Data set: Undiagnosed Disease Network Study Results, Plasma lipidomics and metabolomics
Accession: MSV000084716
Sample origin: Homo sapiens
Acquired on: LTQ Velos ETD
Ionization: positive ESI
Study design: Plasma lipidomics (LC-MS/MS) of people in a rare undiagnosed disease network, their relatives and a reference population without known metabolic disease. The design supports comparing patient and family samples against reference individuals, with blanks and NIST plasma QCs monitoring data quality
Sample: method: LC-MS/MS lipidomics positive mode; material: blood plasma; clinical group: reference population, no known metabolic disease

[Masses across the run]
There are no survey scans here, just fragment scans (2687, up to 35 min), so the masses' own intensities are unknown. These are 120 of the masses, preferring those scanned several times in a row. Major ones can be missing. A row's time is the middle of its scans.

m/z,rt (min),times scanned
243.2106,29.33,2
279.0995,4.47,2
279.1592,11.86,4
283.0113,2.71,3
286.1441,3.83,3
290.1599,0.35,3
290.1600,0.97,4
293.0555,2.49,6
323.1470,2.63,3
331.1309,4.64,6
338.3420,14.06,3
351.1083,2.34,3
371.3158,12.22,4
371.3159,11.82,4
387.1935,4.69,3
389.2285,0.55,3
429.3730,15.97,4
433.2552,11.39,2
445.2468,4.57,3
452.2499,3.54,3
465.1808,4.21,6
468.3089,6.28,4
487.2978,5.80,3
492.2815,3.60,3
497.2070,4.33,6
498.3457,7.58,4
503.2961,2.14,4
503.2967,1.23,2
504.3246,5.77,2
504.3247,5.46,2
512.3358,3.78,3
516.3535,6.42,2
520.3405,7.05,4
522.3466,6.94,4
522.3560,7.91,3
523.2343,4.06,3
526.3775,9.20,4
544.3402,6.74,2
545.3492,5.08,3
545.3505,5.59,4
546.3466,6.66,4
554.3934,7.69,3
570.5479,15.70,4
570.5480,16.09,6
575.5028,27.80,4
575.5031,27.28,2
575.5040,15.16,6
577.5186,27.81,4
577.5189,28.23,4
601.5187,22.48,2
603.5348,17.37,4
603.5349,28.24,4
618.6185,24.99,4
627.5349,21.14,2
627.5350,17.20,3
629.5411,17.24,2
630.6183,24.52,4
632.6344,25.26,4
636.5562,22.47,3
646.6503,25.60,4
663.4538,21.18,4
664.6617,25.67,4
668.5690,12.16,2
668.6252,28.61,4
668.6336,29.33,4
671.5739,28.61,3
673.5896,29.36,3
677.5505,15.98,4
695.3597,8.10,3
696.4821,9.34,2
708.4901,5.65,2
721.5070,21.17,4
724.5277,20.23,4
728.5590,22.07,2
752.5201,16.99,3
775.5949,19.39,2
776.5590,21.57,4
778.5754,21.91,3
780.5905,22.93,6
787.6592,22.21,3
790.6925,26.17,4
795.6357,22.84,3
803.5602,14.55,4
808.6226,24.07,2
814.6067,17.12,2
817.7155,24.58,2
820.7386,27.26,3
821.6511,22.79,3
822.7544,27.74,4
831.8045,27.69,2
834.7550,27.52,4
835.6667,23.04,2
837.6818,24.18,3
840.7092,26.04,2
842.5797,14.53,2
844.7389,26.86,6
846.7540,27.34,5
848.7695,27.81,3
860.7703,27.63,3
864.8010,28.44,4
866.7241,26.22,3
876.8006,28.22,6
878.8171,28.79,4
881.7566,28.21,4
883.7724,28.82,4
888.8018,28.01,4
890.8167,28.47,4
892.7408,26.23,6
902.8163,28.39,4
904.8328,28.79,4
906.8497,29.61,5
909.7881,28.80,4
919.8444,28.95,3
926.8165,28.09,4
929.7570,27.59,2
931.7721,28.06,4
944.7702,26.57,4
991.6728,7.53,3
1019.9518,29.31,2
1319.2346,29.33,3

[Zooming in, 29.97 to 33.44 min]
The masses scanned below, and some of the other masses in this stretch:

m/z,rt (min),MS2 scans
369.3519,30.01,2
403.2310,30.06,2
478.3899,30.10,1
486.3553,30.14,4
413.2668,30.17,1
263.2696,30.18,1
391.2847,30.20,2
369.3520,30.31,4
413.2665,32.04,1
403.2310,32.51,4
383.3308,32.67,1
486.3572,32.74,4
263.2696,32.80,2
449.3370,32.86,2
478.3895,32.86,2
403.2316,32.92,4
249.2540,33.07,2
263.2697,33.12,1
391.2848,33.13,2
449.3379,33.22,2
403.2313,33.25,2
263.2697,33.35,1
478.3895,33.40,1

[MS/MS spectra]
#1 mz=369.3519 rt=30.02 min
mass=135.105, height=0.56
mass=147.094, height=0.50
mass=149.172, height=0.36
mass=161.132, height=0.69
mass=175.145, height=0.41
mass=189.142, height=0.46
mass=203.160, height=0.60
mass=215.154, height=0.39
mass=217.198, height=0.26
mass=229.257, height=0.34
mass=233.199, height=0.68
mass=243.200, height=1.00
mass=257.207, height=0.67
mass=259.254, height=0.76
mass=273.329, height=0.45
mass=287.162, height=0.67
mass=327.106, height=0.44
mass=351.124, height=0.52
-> Tentative composition C27H45+. This scan alone may not settle the call.

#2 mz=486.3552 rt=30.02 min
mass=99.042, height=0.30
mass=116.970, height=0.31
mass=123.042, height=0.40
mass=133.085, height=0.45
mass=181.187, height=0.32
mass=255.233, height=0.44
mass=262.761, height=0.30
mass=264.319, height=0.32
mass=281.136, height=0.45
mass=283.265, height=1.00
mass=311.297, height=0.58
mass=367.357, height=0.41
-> Tentative composition C30H48NO4+. This scan alone may not settle the call.

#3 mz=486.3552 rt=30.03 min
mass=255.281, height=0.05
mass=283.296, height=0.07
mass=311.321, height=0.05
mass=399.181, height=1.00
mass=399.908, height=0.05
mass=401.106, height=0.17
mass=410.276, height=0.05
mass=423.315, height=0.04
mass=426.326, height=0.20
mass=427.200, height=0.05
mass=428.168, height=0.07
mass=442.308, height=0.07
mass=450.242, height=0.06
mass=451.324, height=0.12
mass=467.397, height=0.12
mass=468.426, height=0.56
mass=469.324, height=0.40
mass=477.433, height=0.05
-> Tentative composition C30H48NO4+. This scan alone may not settle the call.

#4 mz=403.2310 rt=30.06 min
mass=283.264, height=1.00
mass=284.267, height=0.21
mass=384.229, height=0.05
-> Tentative composition C20H35O8+. This scan alone may not settle the call.

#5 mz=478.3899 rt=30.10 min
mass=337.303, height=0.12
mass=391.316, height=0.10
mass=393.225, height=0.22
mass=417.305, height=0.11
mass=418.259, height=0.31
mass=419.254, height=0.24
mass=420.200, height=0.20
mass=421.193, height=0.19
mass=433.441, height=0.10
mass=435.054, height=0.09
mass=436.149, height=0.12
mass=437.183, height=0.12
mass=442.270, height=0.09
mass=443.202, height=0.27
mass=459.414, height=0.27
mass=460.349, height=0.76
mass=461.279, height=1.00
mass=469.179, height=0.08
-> Tentative composition C29H52NO4+. Much of the strong signal is not assigned to this ion.

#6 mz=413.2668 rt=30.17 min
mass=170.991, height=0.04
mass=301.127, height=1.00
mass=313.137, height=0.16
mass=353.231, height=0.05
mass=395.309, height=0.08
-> Tentative composition C24H38NaO4+. This scan alone may not settle the call.

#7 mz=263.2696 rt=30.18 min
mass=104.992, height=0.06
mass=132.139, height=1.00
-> Tentative composition C14H35N2O2+.

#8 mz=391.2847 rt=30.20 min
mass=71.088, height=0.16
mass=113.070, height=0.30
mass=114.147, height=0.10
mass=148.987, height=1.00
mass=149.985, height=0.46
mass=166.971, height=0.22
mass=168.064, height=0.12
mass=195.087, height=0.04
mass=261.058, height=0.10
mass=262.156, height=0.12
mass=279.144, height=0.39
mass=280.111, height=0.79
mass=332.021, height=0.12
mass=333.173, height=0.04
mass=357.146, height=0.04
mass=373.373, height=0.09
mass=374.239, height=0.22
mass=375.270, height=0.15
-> Composition C24H39O4+; not identified further. This scan alone may not settle the call. Much of the strong signal is not assigned to this ion.

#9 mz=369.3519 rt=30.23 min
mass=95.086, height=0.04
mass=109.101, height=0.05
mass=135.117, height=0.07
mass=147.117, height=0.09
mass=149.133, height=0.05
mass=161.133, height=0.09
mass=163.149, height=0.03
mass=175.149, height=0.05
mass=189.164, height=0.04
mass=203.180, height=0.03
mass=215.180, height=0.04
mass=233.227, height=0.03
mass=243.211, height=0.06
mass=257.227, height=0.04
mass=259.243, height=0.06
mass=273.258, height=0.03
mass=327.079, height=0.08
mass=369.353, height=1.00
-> Assigned ions: 161.133 C12H17+, 147.117 C11H15+. Tentatively Cholesterol, CC(C)CCCC(C)C1CCC2C3CC=C4CC(O)CCC4(C)C3CCC12C (C27H46O, [M+H-H2O]+). Class: Steroids and steroid derivatives.
Structure candidates for C27H46O [M+H-H2O]+, most likely first:
  Cholesterol, CC(C)CCCC(C)C1CCC2C3CC=C4CC(O)CCC4(C)C3CCC12C, p=61%
  something else, p=39%

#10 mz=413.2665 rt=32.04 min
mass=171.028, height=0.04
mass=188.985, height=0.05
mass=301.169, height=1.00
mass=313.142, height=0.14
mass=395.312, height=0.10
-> Composition C24H38NaO4+; not identified further. Another ion of the same compound would help confirm this.

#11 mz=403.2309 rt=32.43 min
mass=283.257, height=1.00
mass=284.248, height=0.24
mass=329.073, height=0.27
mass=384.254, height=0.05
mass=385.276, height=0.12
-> Tentative composition C20H35O8+. This scan alone may not settle the call. Much of the strong signal is not assigned to this ion.

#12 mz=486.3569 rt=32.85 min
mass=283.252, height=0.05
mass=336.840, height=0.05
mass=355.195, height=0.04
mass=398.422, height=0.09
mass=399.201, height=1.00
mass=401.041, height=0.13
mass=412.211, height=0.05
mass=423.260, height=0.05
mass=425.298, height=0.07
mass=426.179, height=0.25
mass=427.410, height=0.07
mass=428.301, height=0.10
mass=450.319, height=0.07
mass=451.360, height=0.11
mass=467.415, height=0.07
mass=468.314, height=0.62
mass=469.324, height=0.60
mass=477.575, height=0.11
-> Tentative composition C30H48NO4+. This scan alone may not settle the call.

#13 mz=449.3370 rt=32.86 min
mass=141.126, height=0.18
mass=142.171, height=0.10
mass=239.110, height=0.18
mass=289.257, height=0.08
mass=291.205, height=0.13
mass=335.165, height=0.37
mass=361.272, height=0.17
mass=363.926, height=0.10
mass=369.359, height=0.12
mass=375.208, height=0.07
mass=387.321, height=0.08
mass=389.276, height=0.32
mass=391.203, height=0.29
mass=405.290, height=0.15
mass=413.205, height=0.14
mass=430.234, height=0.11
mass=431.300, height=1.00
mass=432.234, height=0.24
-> Tentative composition C26H45N2O4+. This scan alone may not settle the call.

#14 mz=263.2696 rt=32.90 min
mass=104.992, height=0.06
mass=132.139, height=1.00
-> Tentative composition C14H35N2O2+.

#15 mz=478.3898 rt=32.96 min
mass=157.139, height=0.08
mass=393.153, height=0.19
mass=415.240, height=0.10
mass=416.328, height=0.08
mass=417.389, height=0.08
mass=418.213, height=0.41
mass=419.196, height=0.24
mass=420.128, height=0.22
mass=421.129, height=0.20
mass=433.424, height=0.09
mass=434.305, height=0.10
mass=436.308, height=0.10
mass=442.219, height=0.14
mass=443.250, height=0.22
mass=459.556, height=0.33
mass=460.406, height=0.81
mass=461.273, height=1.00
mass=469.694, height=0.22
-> Tentative composition C29H52NO4+. This scan alone may not settle the call. Much of the strong signal is not assigned to this ion.

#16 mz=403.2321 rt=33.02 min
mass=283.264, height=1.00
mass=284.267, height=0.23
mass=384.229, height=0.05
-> Tentative composition C20H35O8+.

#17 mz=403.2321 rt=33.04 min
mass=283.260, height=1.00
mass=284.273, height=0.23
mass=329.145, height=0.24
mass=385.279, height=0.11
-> Tentative composition C20H35O8+. This scan alone may not settle the call. Much of the strong signal is not assigned to this ion.

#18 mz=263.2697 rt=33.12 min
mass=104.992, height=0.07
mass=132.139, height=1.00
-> Tentative composition C14H35N2O2+.

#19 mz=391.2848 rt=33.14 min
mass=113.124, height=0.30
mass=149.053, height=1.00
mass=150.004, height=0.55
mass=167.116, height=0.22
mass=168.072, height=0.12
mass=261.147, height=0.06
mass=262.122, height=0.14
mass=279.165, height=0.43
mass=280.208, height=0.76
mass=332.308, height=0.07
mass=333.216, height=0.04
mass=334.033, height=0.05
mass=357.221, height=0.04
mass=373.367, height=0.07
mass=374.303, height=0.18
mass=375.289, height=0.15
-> Tentative composition C24H39O4+. This scan alone may not settle the call. Much of the strong signal is not assigned to this ion.

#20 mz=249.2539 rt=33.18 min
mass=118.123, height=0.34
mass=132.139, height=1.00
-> By mass alone: 132.139 C7H18NO+, 118.123 C6H16NO+.

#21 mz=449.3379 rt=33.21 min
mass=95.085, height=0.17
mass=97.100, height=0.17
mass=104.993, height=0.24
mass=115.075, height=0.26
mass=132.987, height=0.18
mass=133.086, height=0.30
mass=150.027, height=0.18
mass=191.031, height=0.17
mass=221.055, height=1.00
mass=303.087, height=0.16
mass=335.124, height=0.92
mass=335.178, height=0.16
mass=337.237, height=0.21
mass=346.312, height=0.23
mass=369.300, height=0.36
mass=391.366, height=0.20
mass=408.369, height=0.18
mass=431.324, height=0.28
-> Tentative composition C26H45N2O4+.

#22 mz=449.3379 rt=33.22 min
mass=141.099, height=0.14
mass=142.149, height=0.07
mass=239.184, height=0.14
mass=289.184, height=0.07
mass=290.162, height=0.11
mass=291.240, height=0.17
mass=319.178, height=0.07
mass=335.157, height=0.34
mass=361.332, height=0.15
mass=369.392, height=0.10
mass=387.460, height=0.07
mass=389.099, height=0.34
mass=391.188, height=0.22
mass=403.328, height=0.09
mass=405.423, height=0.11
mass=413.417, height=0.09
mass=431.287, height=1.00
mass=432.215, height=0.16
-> Tentative composition C26H45N2O4+. This scan alone may not settle the call. Much of the strong signal is not assigned to this ion.

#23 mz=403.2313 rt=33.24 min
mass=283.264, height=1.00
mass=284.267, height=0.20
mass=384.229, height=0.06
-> Tentative composition C20H35O8+. This scan alone may not settle the call.

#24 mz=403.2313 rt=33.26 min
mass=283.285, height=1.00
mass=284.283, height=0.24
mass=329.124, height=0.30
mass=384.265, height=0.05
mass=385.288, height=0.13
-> Tentative composition C20H35O8+. This scan alone may not settle the call. Much of the strong signal is not assigned to this ion.

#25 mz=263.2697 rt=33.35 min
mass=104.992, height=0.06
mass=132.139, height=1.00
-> Tentative composition C14H35N2O2+.

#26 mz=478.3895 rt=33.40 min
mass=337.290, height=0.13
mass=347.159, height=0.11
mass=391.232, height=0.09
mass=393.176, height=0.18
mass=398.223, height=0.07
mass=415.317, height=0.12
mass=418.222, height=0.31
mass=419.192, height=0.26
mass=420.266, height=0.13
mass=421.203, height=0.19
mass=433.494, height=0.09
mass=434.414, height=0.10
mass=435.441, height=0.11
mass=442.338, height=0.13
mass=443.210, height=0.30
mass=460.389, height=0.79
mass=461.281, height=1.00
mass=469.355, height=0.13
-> Tentative composition C29H52NO4+. This scan alone may not settle the call. Much of the strong signal is not assigned to this ion.

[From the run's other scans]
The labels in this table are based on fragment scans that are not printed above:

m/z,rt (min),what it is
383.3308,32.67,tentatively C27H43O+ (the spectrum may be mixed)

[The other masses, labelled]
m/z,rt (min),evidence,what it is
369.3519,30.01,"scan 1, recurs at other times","tentatively C27H45+ (perhaps background, or a peak's tail)"
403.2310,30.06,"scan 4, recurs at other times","tentatively C20H35O8+ (perhaps background, or a peak's tail)"
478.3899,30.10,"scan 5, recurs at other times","tentatively C29H52NO4+ (the spectrum may be mixed) (perhaps background, or a peak's tail)"
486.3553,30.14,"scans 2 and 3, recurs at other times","tentatively C30H48NO4+ (perhaps background, or a peak's tail)"
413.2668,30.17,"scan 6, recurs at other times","tentatively C24H38NaO4+ (perhaps background, or a peak's tail)"
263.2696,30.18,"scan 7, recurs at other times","tentatively C14H35N2O2+ (perhaps background, or a peak's tail)"
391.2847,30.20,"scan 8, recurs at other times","probably C24H39O4+ (the spectrum may be mixed) (perhaps background, or a peak's tail)"
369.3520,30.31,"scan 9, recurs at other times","tentatively Cholesterol, C27H46O [M+H-H2O]+ (perhaps background, or a peak's tail)"
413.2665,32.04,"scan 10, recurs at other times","probably C24H38NaO4+ (perhaps background, or a peak's tail)"
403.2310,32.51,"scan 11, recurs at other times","tentatively C20H35O8+ (the spectrum may be mixed) (perhaps background, or a peak's tail)"
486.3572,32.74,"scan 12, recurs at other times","tentatively C30H48NO4+ (perhaps background, or a peak's tail)"
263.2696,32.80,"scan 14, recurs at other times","tentatively C14H35N2O2+ (perhaps background, or a peak's tail)"
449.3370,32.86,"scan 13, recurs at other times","tentatively C26H45N2O4+ (perhaps background, or a peak's tail)"
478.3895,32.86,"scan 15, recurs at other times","tentatively C29H52NO4+ (the spectrum may be mixed) (perhaps background, or a peak's tail)"
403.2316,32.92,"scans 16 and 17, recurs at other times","tentatively C20H35O8+ (perhaps background, or a peak's tail)"
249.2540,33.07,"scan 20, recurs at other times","not assigned (perhaps background, or a peak's tail)"
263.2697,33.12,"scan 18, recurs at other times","tentatively C14H35N2O2+ (perhaps background, or a peak's tail)"
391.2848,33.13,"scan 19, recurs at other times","tentatively C24H39O4+ (the spectrum may be mixed) (perhaps background, or a peak's tail)"
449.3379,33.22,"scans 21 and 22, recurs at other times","tentatively C26H45N2O4+ (perhaps background, or a peak's tail)"
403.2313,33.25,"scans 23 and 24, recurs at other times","tentatively C20H35O8+ (perhaps background, or a peak's tail)"
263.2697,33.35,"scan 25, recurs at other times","tentatively C14H35N2O2+ (perhaps background, or a peak's tail)"
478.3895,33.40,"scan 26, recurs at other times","tentatively C29H52NO4+ (the spectrum may be mixed) (perhaps background, or a peak's tail)"